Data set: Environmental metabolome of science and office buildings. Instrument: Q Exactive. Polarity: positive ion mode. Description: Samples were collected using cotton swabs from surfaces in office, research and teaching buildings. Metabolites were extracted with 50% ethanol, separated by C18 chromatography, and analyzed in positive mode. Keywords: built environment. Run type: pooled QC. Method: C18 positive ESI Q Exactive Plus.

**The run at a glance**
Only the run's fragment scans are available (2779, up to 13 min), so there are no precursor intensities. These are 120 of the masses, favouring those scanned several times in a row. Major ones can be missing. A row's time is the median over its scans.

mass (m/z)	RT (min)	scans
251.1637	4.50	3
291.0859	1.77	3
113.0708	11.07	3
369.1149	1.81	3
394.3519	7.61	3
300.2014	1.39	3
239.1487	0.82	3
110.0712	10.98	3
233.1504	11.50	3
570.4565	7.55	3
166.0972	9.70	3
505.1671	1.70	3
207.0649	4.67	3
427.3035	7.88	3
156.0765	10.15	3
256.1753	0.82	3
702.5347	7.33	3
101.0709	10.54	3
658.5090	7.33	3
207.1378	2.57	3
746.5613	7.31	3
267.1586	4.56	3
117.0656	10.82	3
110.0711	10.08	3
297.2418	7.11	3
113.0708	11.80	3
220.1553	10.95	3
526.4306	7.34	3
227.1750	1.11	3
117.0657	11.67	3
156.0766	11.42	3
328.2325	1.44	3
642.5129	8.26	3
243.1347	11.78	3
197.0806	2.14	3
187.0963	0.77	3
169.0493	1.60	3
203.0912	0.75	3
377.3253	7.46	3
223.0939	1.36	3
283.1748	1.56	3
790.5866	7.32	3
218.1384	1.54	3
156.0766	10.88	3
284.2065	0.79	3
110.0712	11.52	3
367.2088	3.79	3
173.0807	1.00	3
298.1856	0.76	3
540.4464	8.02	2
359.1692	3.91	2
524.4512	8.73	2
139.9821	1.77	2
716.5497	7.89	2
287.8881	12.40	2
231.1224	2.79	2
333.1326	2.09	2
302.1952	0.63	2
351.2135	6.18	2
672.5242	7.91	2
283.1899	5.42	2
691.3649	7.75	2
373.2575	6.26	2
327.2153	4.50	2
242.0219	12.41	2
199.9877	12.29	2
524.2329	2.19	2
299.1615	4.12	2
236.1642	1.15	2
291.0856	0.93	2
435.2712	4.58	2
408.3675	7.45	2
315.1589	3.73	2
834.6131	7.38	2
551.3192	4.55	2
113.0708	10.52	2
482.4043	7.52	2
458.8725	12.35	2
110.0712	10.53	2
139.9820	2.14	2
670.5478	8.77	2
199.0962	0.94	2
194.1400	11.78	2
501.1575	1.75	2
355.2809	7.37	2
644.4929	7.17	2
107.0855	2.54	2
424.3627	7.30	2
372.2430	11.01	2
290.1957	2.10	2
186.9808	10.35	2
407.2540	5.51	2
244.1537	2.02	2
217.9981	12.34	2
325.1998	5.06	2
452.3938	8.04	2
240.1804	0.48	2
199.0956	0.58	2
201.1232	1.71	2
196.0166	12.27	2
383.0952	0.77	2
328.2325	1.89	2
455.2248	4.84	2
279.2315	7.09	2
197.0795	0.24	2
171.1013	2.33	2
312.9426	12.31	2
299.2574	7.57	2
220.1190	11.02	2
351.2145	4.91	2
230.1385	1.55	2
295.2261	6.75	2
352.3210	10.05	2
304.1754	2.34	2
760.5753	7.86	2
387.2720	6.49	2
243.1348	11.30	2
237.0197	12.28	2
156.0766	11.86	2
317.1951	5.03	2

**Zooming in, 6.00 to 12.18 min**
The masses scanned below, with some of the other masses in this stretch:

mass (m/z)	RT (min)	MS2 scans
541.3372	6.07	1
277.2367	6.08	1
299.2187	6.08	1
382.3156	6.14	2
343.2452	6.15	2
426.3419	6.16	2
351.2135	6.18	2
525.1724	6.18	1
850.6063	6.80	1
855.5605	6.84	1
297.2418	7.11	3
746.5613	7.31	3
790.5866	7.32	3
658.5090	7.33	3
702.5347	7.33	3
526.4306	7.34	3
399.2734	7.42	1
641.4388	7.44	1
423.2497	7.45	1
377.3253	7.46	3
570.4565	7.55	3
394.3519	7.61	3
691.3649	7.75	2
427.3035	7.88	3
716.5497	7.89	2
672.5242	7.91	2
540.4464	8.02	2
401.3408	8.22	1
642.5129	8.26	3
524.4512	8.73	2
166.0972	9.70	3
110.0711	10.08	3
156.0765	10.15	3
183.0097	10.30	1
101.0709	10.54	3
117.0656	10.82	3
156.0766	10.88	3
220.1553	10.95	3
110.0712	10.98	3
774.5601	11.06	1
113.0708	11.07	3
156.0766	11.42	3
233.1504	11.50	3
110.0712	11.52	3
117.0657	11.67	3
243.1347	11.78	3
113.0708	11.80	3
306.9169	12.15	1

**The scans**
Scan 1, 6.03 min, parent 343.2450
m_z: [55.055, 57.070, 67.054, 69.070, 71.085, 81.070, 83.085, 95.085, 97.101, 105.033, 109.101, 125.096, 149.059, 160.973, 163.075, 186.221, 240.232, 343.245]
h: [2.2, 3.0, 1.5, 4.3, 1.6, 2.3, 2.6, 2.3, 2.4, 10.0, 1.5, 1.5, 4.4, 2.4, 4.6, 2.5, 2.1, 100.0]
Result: C17H36NaO5+; most likely C17H36O5 as [M+Na]+. No structure assigned. Likely class: Organooxygen compounds. This ion alone may not settle the call.

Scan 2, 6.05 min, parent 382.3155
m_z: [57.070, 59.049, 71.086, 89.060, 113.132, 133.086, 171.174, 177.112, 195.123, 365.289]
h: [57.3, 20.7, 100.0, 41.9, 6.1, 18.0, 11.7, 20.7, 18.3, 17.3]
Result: Neutral losses: NH3 to 365.289. Fragment formulas: 71.086 C5H11+, 57.070 C4H9+. Tentatively 3,6,9,12,15-Pentaoxatetracosan-1-ol, CCCCCCCCCOCCOCCOCCOCCOCCO or a related isomer (C19H40O6, [M+NH4]+). Likely class: Organooxygen compounds.

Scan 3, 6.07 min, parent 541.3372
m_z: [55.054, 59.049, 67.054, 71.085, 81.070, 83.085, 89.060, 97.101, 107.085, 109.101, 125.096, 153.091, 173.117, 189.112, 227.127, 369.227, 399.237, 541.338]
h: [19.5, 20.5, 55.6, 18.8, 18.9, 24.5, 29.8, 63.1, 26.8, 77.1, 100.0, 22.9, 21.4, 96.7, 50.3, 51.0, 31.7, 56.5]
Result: Best ion formula, uncertain: C29H49O9+. This scan alone may not settle the call.

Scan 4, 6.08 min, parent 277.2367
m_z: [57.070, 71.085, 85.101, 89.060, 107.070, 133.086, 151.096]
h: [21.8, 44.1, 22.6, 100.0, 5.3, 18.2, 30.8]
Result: Assigned ions: 151.096 C6H15O4+, 107.070 C4H11O3+, 85.101 C6H13+, 71.085 C5H11+, 57.070 C4H9+. [M+H]+ of C15H32O4; best candidate, uncertain: 2-[2-(2-nonoxyethoxy)ethoxy]ethanol, CCCCCCCCCOCCOCCOCCO. Likely class: Organooxygen compounds.
Possible structures for C15H32O4 [M+H]+ (probability): 2-[2-(2-nonoxyethoxy)ethoxy]ethanol, CCCCCCCCCOCCOCCOCCO: 0.64 | other: 0.36

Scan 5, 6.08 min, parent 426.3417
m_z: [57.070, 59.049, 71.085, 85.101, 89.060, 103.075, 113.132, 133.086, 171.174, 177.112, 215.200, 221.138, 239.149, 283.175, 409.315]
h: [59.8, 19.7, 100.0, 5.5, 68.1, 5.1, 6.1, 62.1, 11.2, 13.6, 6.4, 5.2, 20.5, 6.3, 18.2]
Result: Neutral losses: NH3 to 409.315. Fragment formulas: 89.060 C4H9O2+, 71.085 C5H11+. Tentatively CCCCCCCCCOCCOCCOCCOCCOCCOCCO or a related isomer (C21H44O7, [M+NH4]+).
Possible structures for C21H44O7 [M+NH4]+ (probability): CCCCCCCCCOCCOCCOCCOCCOCCOCCO: 0.37 | CC(C)CCCCCCOCCOCCOCCOCCOCCOCCO (in silico): 0.04 | other: 0.59

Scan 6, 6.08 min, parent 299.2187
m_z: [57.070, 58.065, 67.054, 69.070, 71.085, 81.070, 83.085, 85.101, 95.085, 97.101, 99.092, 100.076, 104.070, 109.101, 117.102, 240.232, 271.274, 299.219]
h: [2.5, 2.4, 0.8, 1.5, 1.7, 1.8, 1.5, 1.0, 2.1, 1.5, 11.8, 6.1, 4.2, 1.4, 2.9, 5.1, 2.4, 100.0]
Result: Elutes with scan 4, and the two masses fit one molecule, C15H32O4, as [M+H]+ there and [M+Na]+ here. So this ion is probably C15H32NaO4+.

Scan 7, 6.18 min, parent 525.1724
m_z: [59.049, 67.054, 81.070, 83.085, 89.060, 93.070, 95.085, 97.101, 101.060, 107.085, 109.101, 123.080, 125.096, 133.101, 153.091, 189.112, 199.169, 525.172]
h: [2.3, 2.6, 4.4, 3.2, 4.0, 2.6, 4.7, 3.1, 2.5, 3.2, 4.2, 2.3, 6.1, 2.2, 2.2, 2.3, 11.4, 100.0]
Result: C26H30NaO10+; most likely C26H30O10 as [M+Na]+. No structure assigned. This ion alone may not settle the call.

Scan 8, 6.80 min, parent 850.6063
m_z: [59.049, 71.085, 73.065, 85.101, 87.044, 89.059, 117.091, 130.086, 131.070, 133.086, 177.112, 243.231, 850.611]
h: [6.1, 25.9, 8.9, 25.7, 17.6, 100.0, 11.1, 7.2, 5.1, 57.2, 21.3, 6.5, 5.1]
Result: Assigned product ions: 133.086 C6H13O3+, 89.059 C4H9O2+. Tentatively CCCCCCCCCCCOCCOCCOCCOCCOCCOCCOCCOCCOCCOCCOCCOCCOCCOCCOCCO or a related isomer (C41H84O16, [M+NH4]+).
Possible structures for C41H84O16 [M+NH4]+ (probability): CCCCCCCCCCCOCCOCCOCCOCCOCCOCCOCCOCCOCCOCCOCCOCCOCCOCCOCCO: 0.40 | other: 0.60

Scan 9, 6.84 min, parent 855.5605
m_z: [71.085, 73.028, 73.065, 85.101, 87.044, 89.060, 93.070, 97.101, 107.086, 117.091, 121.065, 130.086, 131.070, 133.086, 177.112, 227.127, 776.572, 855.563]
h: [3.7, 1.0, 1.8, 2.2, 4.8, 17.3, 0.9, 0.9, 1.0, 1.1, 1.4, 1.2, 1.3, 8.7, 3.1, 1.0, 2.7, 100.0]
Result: Elutes with scan 8, and the two masses fit one molecule, C41H84O16, as [M+NH4]+ there and [M+Na]+ here. The ion is then C41H84NaO16+.

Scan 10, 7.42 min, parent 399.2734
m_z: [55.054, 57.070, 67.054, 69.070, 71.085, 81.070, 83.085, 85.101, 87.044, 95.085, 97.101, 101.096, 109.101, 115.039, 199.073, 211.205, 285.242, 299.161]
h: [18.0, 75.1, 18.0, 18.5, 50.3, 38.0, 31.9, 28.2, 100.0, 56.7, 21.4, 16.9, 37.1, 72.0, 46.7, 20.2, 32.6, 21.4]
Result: Best ion formula, uncertain: C22H39O6+. The call may need more than this one scan.

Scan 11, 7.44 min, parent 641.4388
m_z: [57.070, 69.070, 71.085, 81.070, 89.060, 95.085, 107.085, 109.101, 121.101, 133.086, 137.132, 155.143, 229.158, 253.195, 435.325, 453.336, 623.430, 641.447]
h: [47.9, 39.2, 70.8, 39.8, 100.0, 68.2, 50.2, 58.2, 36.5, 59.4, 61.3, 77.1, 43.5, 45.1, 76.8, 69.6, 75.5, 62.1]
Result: Neutral losses: H2O to 623.430. By mass alone: 155.143 C10H19O+, 137.132 C10H17+, 95.085 C7H11+, 89.060 C4H9O2+, 71.085 C5H11+. Possible markers: 89.060 (polyethylene glycol unit). No formula scored well. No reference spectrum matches.

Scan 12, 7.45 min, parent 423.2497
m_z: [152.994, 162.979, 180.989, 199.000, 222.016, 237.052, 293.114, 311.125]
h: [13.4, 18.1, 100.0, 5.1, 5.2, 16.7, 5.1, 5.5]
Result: Fragment formulas: 180.989 C4H6O6P+, 162.979 C4H4O5P+. Likely dibutyl 2-dibutoxyphosphorylbutanedioate, CCCCOC(=O)CC(C(=O)OCCCC)P(=O)(OCCCC)OCCCC (C20H39O7P, [M+H]+).
Possible structures for C20H39O7P [M+H]+ (probability): dibutyl 2-dibutoxyphosphorylbutanedioate, CCCCOC(=O)CC(C(=O)OCCCC)P(=O)(OCCCC)OCCCC: 0.75 | other: 0.25

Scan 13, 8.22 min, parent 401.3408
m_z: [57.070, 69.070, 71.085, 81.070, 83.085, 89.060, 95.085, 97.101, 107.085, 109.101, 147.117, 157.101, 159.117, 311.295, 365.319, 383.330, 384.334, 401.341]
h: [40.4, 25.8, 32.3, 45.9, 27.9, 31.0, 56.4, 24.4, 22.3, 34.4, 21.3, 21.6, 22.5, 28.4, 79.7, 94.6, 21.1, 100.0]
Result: Neutral losses: H2O to 383.330, 2 H2O to 365.319. Fragments: 383.330 C27H43O+, 365.319 C27H41+, 95.085 C7H11+, 81.070 C6H9+. [M+H]+ of C27H44O2; probably 7-Oxocholesterol, CC(C)CCCC(C)C1CCC2C3C(=O)C=C4CC(O)CCC4(C)C3CCC12C or a near isomer. Likely class: Steroids and steroid derivatives.
Possible structures for C27H44O2 [M+H]+ (probability): 7-Oxocholesterol, CC(C)CCCC(C)C1CCC2C3C(=O)C=C4CC(O)CCC4(C)C3CCC12C: 0.22 | CC(C)CCCC(C)C1CCC2C3C(=O)C4OC45CCCCC5(C)C3CCC12C: 0.06 | 7-Dehydrocholesterol 5,6-oxide, CC(C)CCCC(C)C1CCC2C3=CC4OC45CC(O)CCC5(C)C3CCC21C: 0.04 | other: 0.68

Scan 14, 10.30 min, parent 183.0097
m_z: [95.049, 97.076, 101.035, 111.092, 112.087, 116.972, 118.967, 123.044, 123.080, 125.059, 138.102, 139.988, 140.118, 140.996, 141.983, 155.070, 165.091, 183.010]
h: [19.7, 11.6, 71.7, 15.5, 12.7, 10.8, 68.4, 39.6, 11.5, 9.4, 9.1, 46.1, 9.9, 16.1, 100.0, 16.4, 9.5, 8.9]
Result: By mass alone: 123.044 C7H7O2+, 95.049 C6H7O+. No formula scored well. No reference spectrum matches.

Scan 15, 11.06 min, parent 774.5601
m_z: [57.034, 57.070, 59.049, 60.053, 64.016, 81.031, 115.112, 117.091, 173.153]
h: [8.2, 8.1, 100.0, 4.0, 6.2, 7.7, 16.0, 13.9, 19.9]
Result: By mass alone: 173.153 C10H21O2+, 117.091 C6H13O2+, 115.112 C7H15O+, 59.049 C3H7O+, 57.034 C3H5O+. No formula scored well. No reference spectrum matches.

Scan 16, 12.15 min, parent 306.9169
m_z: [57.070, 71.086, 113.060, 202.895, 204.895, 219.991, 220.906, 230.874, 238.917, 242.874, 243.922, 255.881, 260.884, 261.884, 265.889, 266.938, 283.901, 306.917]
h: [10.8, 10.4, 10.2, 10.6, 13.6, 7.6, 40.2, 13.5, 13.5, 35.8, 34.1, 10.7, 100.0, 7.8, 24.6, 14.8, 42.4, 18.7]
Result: Likely inorganic or metal-containing ion.

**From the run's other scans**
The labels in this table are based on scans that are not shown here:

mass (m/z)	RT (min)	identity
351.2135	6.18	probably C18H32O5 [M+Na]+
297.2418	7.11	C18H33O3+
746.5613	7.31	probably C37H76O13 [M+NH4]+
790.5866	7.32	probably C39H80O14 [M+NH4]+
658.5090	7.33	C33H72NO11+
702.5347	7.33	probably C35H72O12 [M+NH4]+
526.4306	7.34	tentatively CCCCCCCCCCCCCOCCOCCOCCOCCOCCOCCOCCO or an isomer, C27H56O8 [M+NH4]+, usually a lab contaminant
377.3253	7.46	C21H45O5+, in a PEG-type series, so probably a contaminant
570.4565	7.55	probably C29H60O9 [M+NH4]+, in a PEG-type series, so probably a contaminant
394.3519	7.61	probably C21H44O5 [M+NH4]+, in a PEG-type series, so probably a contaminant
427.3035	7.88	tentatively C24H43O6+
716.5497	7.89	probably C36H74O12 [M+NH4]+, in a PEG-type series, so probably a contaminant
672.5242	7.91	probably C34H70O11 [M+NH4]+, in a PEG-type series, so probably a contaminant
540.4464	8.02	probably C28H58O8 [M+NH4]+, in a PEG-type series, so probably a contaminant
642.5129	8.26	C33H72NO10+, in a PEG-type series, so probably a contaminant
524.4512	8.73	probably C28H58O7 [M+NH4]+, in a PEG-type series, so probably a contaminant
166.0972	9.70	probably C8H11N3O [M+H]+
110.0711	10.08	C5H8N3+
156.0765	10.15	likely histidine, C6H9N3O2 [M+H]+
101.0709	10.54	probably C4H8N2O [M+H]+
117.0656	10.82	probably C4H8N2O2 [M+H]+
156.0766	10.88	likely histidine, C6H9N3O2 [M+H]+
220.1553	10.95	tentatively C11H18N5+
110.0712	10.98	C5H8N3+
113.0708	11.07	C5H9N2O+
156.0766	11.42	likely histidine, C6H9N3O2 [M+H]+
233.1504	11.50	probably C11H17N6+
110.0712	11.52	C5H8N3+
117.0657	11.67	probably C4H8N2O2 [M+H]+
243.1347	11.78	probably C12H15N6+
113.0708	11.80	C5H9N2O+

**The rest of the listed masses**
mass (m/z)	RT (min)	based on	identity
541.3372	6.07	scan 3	tentatively C29H49O9+
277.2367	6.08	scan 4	tentatively 2-[2-(2-nonoxyethoxy)ethoxy]ethanol, C15H32O4 [M+H]+, usually a lab contaminant
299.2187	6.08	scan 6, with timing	probably [M+Na]+ of the molecule that gives 277.2367 (tentatively 2-[2-(2-nonoxyethoxy)ethoxy]ethanol), usually a lab contaminant
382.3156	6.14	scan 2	tentatively 3,6,9,12,15-Pentaoxatetracosan-1-ol or an isomer, C19H40O6 [M+NH4]+, usually a lab contaminant
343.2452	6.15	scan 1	probably C17H36O5 [M+Na]+
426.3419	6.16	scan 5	tentatively CCCCCCCCCOCCOCCOCCOCCOCCOCCO or an isomer, C21H44O7 [M+NH4]+, usually a lab contaminant
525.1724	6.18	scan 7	probably C26H30O10 [M+Na]+
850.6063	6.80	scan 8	tentatively CCCCCCCCCCCOCCOCCOCCOCCOCCOCCOCCOCCOCCOCCOCCOCCOCCOCCOCCO or an isomer, C41H84O16 [M+NH4]+, usually a lab contaminant
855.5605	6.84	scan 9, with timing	probably [M+Na]+ of the molecule that gives 850.6063 (C41H84O16), usually a lab contaminant
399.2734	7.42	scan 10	tentatively C22H39O6+
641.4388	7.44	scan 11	no label
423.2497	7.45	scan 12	likely dibutyl 2-dibutoxyphosphorylbutanedioate, C20H39O7P [M+H]+, usually a lab contaminant
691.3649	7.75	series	probably a PEG-type polymer or detergent, one of a series with steps of C2H4O
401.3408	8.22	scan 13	likely 7-Oxocholesterol or an isomer, C27H44O2 [M+H]+
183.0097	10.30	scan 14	no label
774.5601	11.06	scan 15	no label
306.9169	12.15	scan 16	probably an inorganic or metal-containing ion

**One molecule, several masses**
- At 6.08 min, 2 masses probably come from one molecule, tentatively 2-[2-(2-nonoxyethoxy)ethoxy]ethanol (C15H32O4), usually a lab contaminant: 277.2367 [M+H]+ and 299.2187 [M+Na]+.
- At 6.80 min, 2 masses probably come from one molecule, tentatively CCCCCCCCCCCOCCOCCOCCOCCOCCOCCOCCOCCOCCOCCOCCOCCOCCOCCOCCO or an isomer (C41H84O16), usually a lab contaminant: 850.6063 [M+NH4]+ and 855.5605 [M+Na]+.